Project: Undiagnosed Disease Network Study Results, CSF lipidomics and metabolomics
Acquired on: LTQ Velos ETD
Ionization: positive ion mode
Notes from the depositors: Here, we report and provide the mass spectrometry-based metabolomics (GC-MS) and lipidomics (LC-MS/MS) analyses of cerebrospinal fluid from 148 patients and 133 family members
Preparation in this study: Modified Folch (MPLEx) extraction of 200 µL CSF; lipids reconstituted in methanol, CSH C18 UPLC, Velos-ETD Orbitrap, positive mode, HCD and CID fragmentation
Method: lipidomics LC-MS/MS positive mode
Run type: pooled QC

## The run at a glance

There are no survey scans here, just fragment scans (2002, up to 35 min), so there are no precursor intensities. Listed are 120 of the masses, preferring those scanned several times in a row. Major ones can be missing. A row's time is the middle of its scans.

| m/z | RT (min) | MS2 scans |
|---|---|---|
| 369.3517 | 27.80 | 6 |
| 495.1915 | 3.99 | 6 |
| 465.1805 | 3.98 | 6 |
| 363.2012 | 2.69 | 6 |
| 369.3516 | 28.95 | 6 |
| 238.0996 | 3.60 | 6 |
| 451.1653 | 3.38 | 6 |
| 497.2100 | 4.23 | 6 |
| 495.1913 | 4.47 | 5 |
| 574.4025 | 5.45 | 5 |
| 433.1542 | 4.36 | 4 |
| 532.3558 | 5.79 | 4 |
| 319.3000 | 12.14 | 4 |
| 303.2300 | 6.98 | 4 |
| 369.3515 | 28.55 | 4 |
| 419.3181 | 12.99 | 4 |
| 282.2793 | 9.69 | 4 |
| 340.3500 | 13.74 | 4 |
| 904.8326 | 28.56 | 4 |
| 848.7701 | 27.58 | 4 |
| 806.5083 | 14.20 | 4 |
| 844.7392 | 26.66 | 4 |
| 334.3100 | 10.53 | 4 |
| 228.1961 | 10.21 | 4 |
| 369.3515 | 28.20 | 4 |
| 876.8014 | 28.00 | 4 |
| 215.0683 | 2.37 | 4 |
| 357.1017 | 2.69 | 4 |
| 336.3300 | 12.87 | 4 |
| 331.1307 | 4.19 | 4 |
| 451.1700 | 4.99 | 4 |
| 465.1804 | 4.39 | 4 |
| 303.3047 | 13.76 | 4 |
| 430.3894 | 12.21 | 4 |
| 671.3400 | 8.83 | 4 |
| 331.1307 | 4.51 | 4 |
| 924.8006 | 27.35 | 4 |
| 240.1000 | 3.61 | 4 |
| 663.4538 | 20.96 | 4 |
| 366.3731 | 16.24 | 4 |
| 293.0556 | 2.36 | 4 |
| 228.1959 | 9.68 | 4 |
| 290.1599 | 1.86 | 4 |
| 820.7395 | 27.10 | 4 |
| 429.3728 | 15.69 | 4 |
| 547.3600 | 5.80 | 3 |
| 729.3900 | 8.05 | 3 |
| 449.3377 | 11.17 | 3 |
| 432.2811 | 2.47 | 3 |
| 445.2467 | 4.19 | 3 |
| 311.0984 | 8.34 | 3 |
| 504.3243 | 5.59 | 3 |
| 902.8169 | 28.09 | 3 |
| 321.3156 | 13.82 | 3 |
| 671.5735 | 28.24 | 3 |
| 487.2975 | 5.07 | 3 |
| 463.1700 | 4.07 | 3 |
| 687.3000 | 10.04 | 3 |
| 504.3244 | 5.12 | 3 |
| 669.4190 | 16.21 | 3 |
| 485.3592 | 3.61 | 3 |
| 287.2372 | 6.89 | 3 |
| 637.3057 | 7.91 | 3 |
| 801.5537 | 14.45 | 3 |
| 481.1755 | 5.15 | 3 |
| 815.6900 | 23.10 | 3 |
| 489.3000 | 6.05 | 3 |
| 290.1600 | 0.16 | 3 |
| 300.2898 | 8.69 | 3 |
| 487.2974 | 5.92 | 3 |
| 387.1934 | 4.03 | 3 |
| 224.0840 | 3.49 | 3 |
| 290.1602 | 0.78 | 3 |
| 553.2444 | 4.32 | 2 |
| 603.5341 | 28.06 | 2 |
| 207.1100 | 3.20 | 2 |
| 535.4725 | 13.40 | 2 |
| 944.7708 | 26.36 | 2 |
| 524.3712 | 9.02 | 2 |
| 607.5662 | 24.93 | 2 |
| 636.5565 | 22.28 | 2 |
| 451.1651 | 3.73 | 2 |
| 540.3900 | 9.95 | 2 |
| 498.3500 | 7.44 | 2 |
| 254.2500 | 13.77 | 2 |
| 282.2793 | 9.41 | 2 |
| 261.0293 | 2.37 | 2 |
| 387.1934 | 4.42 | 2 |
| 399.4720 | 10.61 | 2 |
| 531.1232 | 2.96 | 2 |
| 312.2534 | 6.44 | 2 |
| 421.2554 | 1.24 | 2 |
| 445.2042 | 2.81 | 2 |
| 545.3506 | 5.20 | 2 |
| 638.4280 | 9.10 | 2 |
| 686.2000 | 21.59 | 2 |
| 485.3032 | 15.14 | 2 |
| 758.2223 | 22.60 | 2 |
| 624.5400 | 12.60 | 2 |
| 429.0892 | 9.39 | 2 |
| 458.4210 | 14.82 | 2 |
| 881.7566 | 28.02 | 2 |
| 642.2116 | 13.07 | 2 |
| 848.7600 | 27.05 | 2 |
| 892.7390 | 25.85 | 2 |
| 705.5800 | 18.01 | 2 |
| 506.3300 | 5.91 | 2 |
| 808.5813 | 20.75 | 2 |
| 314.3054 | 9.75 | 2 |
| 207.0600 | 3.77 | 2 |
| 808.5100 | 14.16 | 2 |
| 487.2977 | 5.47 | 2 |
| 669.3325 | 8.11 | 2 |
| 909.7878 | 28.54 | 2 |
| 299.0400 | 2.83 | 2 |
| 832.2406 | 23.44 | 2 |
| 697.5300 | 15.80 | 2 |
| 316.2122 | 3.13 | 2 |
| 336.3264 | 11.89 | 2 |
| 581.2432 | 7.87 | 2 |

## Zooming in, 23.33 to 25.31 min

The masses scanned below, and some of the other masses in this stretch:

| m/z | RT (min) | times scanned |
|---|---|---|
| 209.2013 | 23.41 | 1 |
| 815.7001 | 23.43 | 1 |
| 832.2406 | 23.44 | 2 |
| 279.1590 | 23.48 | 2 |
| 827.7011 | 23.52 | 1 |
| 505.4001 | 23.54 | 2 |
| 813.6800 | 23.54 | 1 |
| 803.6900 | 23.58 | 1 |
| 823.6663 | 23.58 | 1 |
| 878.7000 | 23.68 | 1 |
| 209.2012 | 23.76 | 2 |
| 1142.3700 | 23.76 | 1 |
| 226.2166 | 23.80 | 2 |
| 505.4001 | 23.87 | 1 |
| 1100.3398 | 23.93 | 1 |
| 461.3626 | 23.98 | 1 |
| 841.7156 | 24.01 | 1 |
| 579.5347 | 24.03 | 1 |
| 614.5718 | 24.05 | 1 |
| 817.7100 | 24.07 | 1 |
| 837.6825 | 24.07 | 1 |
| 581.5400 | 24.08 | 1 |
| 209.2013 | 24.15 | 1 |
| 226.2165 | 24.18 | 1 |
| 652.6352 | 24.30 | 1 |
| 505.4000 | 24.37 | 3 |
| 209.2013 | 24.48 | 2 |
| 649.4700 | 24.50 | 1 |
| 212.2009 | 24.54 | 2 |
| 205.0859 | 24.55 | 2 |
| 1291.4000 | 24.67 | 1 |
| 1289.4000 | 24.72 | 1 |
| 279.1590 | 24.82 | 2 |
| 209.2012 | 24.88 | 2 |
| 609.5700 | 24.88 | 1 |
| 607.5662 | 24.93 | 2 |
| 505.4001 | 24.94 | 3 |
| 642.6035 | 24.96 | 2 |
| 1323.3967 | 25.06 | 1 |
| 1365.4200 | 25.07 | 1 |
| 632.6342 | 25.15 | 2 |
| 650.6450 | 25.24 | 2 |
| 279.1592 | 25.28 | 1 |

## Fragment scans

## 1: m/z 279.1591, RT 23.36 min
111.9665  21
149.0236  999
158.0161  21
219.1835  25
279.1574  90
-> C16H23O4+; most likely C16H22O4 as [M+H]+. No structure assigned. Estimated probability 0.79. Class: Benzene and substituted derivatives.
Peaks: 279.1574 precursor; 149.0236 C8H5O3+
Ranked candidates for C16H22O4 [M+H]+: Dibutyl phthalate, CCCCOC(=O)c1ccccc1C(=O)OCCCC, p=29%; Diisobutyl phthalate, CC(C)COC(=O)c1ccccc1C(=O)OCC(C)C, p=8%; Octyl hydrogen phthalate, CCCCCCCCOC(=O)c1ccccc1C(=O)O, p=7%; 2-Methyl butyl propyl phthalate, CCCOC(=O)c1ccccc1C(=O)OCC(C)CC, p=3%; not listed, p=53%

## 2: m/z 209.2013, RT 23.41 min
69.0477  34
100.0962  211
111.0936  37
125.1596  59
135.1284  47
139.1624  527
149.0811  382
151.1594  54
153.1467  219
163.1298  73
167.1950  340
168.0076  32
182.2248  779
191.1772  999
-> Composition C13H25N2+; not identified further. This scan alone may not settle the call.

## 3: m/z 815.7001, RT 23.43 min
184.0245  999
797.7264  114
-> Tentative composition C47H96N2O6P+.

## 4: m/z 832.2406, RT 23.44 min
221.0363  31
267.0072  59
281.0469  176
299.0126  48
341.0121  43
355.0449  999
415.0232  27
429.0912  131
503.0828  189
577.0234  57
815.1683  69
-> Likely siloxane background ion. This scan alone may not settle the call. Estimated probability 0.93.

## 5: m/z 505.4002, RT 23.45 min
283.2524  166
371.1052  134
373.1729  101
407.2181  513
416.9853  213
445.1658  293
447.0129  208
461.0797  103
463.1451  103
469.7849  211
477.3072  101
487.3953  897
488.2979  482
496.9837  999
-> Tentative composition C30H53N2O4+. This scan alone may not settle the call.

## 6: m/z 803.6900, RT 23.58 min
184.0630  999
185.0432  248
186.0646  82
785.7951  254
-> Tentative composition C46H94N2O6P+. The selected precursor is its M+2 isotope peak.

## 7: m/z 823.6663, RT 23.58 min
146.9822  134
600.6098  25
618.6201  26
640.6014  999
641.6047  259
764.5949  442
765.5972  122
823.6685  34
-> C46H93N2NaO6P+; most likely C46H93N2O6P as [M+Na]+. No structure assigned. Estimated probability 0.90. Class: Sphingolipids.
Peaks: 823.6685 precursor; 764.5949 C43H84NNaO6P+ (loss of C3H9N); 146.9822 C2H5NaO4P+

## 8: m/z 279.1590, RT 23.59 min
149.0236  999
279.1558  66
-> C16H23O4+; most likely C16H22O4 as [M+H]+. No structure assigned. Estimated probability 0.83. Class: Benzene and substituted derivatives.
Peaks: 149.0236 C8H5O3+
Ranked candidates for C16H22O4 [M+H]+: Dibutyl phthalate, CCCCOC(=O)c1ccccc1C(=O)OCCCC, p=27%; Octyl hydrogen phthalate, CCCCCCCCOC(=O)c1ccccc1C(=O)O, p=6%; Diisobutyl phthalate, CC(C)COC(=O)c1ccccc1C(=O)OCC(C)C, p=6%; not listed, p=61%

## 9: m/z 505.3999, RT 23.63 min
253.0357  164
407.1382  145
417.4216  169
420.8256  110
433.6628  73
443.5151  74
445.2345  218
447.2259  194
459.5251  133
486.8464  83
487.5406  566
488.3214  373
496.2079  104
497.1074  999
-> Tentative composition C30H53N2O4+. This scan alone may not settle the call.

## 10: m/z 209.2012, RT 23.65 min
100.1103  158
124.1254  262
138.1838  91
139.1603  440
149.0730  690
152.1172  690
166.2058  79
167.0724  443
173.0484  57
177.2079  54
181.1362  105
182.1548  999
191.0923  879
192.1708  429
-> Composition C13H25N2+; not identified further. This scan alone may not settle the call.

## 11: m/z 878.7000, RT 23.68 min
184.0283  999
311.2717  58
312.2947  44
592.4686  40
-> Tentative composition C52H97NO7P+. Estimated probability 0.59.
Peaks: 184.0283 C8H9O3P+•

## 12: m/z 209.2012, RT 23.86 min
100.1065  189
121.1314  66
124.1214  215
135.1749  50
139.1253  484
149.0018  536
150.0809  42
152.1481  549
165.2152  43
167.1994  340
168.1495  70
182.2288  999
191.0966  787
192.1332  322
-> Composition C13H25N2+; not identified further. This scan alone may not settle the call.

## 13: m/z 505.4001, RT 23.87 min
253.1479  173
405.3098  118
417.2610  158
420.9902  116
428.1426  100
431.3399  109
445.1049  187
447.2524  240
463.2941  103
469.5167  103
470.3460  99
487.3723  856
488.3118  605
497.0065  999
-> Tentative composition C30H53N2O4+. This scan alone may not settle the call.

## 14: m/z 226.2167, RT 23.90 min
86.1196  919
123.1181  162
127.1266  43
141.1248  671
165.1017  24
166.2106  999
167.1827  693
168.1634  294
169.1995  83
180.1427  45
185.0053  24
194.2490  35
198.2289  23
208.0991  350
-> Composition C14H28NO+; not identified further. This scan alone may not settle the call.

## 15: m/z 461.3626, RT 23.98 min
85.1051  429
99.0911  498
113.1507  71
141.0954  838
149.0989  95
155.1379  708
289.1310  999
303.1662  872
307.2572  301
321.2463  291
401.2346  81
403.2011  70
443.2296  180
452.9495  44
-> Composition C29H49O4+; not identified further. This scan alone may not settle the call. Some main peaks are unassigned, so the spectrum may be mixed.

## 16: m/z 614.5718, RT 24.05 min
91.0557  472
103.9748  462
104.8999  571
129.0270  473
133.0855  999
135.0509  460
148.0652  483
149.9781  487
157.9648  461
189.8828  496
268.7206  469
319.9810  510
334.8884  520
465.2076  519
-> Tentative composition C37H76NO5+.

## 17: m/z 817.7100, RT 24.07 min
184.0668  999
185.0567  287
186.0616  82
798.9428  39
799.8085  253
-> Tentative composition C47H96N2O6P+. The selected precursor is its M+2 isotope peak.

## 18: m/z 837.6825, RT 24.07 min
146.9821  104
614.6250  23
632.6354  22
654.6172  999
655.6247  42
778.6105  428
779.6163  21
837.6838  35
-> Likely the lipid SM 42:1;O2 (C47H95N2O6P, [M+Na]+). Estimated probability 0.83.
Peaks: 837.6838 precursor; 778.6105 C44H86NNaO6P+ (loss of C3H9N); 146.9821 C2H5NaO4P+

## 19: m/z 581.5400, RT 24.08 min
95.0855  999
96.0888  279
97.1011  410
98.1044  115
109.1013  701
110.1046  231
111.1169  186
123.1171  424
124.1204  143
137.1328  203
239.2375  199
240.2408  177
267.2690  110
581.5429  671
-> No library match. Formula candidates: C39H69N2O+ 0.29. Fragments with one fitting formula: 137.1328 C10H17+, 123.1171 C9H15+, 111.1169 C8H15+, 109.1013 C8H13+, 97.1011 C7H13+, 95.0855 C7H11+.

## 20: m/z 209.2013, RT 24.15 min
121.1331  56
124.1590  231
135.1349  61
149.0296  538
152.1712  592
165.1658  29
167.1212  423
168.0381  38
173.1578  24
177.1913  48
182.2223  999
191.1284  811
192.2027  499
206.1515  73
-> Composition C13H25N2+; not identified further. This scan alone may not settle the call. Some main peaks are unassigned, so the spectrum may be mixed.

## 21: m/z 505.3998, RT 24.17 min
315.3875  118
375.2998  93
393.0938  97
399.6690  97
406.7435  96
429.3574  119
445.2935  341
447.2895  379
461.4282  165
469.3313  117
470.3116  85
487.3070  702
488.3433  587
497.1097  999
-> Tentative composition C30H53N2O4+. This scan alone may not settle the call. Some main peaks are unassigned, so the spectrum may be mixed.

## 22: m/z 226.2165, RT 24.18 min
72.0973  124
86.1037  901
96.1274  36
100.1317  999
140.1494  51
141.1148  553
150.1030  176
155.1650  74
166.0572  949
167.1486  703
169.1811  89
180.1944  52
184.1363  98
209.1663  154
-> Tentative composition C14H28NO+. This scan alone may not settle the call.

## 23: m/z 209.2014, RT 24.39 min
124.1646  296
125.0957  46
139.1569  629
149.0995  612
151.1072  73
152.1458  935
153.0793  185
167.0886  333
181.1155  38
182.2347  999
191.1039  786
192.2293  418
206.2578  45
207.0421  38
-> Composition C13H25N2+; not identified further. This scan alone may not settle the call.

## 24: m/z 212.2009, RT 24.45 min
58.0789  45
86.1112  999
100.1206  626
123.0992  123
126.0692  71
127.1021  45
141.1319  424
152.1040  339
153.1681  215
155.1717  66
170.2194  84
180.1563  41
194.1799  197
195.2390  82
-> Tentative composition C13H26NO+. This scan alone may not settle the call. Some main peaks are unassigned, so the spectrum may be mixed.

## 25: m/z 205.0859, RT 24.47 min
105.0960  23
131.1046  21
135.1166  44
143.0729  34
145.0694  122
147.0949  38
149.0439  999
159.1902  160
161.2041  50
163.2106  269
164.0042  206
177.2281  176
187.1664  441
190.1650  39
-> Composition C12H13O3+; not identified further. This scan alone may not settle the call. Some main peaks are unassigned, so the spectrum may be mixed.

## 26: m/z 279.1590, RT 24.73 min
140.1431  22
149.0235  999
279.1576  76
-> C16H23O4+; most likely C16H22O4 as [M+H]+. No structure assigned. Estimated probability 0.88. Class: Benzene and substituted derivatives.
Peaks: 279.1576 precursor; 149.0235 C8H5O3+
Ranked candidates for C16H22O4 [M+H]+: Diisobutyl phthalate, CC(C)COC(=O)c1ccccc1C(=O)OCC(C)C, p=29%; Octyl hydrogen phthalate, CCCCCCCCOC(=O)c1ccccc1C(=O)O, p=7%; Dibutyl phthalate, CCCCOC(=O)c1ccccc1C(=O)OCCCC, p=7%; 2-Methyl butyl propyl phthalate, CCCOC(=O)c1ccccc1C(=O)OCC(C)CC, p=3%; not listed, p=54%

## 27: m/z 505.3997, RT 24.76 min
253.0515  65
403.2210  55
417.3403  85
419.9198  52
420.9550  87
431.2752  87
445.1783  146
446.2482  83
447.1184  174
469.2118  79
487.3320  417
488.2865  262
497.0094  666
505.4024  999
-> Tentative composition C30H53N2O4+. This scan alone may not settle the call.

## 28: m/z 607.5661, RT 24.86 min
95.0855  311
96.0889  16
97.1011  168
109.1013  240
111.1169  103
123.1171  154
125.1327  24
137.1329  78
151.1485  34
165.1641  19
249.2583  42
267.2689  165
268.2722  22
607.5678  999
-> Composition C39H75O4+; not identified further. Estimated probability 1.00. Class: Glycerolipids.
Peaks: 607.5678 precursor; 267.2689 C18H35O+; 249.2583 C18H33+; 165.1641 C12H21+; 151.1485 C11H19+; 137.1329 C10H17+; 125.1327 C9H17+; 123.1171 C9H15+; 111.1169 C8H15+; 109.1013 C8H13+; 97.1011 C7H13+; 95.0855 C7H11+

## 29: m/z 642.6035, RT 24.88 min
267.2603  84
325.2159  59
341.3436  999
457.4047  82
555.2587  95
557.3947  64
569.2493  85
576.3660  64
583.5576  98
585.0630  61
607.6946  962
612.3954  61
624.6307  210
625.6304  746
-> Tentative composition C39H80NO5+.

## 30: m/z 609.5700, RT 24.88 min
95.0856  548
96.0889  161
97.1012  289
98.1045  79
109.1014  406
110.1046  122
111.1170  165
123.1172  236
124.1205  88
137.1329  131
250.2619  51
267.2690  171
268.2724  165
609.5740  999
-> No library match. Formula candidates: C41H73N2O+ 0.13. Fragments with one fitting formula: 137.1329 C10H17+, 123.1172 C9H15+, 111.1170 C8H15+, 109.1014 C8H13+, 97.1012 C7H13+, 95.0856 C7H11+.

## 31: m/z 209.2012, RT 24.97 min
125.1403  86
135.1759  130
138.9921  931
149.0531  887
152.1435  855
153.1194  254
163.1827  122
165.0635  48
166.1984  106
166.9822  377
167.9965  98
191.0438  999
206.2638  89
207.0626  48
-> Composition C13H25N2+; not identified further. This scan alone may not settle the call.

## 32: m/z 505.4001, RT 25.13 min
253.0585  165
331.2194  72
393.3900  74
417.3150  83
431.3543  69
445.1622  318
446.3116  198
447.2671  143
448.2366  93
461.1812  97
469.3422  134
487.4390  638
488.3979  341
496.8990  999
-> Tentative composition C30H53N2O4+. This scan alone may not settle the call.

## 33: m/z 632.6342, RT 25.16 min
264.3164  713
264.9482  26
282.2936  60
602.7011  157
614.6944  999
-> Likely inorganic or metal-containing ion. Estimated probability 0.80.

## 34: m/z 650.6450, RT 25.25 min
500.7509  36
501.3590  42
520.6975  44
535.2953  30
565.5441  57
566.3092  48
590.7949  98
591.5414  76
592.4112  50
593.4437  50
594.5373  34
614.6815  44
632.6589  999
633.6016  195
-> Tentative composition C42H84NO3+. This scan alone may not settle the call.

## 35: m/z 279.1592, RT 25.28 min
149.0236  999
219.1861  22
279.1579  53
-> C16H23O4+; most likely C16H22O4 as [M+H]+. No structure assigned. Estimated probability 0.77. Class: Benzene and substituted derivatives.
Peaks: 279.1579 precursor; 149.0236 C8H5O3+
Ranked candidates for C16H22O4 [M+H]+: Dibutyl phthalate, CCCCOC(=O)c1ccccc1C(=O)OCCCC, p=27%; Diisobutyl phthalate, CC(C)COC(=O)c1ccccc1C(=O)OCC(C)C, p=8%; Octyl hydrogen phthalate, CCCCCCCCOC(=O)c1ccccc1C(=O)O, p=7%; not listed, p=58%

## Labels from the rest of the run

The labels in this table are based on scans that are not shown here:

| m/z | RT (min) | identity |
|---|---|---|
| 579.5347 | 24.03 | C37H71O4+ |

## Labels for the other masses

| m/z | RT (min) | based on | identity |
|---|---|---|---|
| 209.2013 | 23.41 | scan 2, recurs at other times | probably C13H25N2+ (perhaps background, or a peak's tail) |
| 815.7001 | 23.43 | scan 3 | tentatively C47H96N2O6P+ |
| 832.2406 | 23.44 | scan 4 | probably a siloxane background ion |
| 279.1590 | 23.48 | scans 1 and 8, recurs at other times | probably C16H22O4 [M+H]+ (perhaps background, or a peak's tail) |
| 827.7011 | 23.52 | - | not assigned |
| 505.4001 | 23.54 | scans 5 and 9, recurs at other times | tentatively C30H53N2O4+ (perhaps background, or a peak's tail) |
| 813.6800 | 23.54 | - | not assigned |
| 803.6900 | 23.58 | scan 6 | perhaps an isotope peak of C46H94N2O6P+ |
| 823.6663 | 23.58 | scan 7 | probably C46H93N2O6P [M+Na]+ |
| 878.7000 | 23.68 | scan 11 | tentatively C52H97NO7P+ |
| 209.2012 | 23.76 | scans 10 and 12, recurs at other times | probably C13H25N2+ (perhaps background, or a peak's tail) |
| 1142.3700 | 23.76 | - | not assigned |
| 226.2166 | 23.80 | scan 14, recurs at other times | probably C14H28NO+ (perhaps background, or a peak's tail) |
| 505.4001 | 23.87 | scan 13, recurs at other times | tentatively C30H53N2O4+ (perhaps background, or a peak's tail) |
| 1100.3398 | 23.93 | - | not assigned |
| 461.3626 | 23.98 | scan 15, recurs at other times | probably C29H49O4+ (the spectrum may be mixed) (perhaps background, or a peak's tail) |
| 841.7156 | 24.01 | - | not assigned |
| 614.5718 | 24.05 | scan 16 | tentatively C37H76NO5+ |
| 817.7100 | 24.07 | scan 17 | perhaps an isotope peak of C47H96N2O6P+ |
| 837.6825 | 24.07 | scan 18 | likely SM 42:1;O2, C47H95N2O6P [M+Na]+ |
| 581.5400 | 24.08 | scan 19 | not assigned |
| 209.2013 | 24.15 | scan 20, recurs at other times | probably C13H25N2+ (the spectrum may be mixed) (perhaps background, or a peak's tail) |
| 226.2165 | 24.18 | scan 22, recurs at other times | tentatively C14H28NO+ (perhaps background, or a peak's tail) |
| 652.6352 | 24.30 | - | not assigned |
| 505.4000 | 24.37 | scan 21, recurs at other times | tentatively C30H53N2O4+ (the spectrum may be mixed) (perhaps background, or a peak's tail) |
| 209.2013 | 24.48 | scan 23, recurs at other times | probably C13H25N2+ (perhaps background, or a peak's tail) |
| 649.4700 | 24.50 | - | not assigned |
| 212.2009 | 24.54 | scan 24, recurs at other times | tentatively C13H26NO+ (the spectrum may be mixed) (perhaps background, or a peak's tail) |
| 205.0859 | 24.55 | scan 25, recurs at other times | probably C12H13O3+ (the spectrum may be mixed) (perhaps background, or a peak's tail) |
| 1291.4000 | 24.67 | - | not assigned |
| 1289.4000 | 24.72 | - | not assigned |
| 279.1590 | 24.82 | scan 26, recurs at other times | probably C16H22O4 [M+H]+ (perhaps background, or a peak's tail) |
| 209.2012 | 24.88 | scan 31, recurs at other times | probably C13H25N2+ (perhaps background, or a peak's tail) |
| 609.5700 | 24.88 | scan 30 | not assigned |
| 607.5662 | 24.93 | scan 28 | C39H75O4+ |
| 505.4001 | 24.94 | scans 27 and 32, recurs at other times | tentatively C30H53N2O4+ (perhaps background, or a peak's tail) |
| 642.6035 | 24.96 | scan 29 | tentatively C39H80NO5+ |
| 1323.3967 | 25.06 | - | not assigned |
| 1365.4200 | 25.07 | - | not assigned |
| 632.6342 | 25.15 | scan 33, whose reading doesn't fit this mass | not assigned |
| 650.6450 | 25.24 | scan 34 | tentatively C42H84NO3+ |
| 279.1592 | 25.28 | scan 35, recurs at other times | probably C16H22O4 [M+H]+ (perhaps background, or a peak's tail) |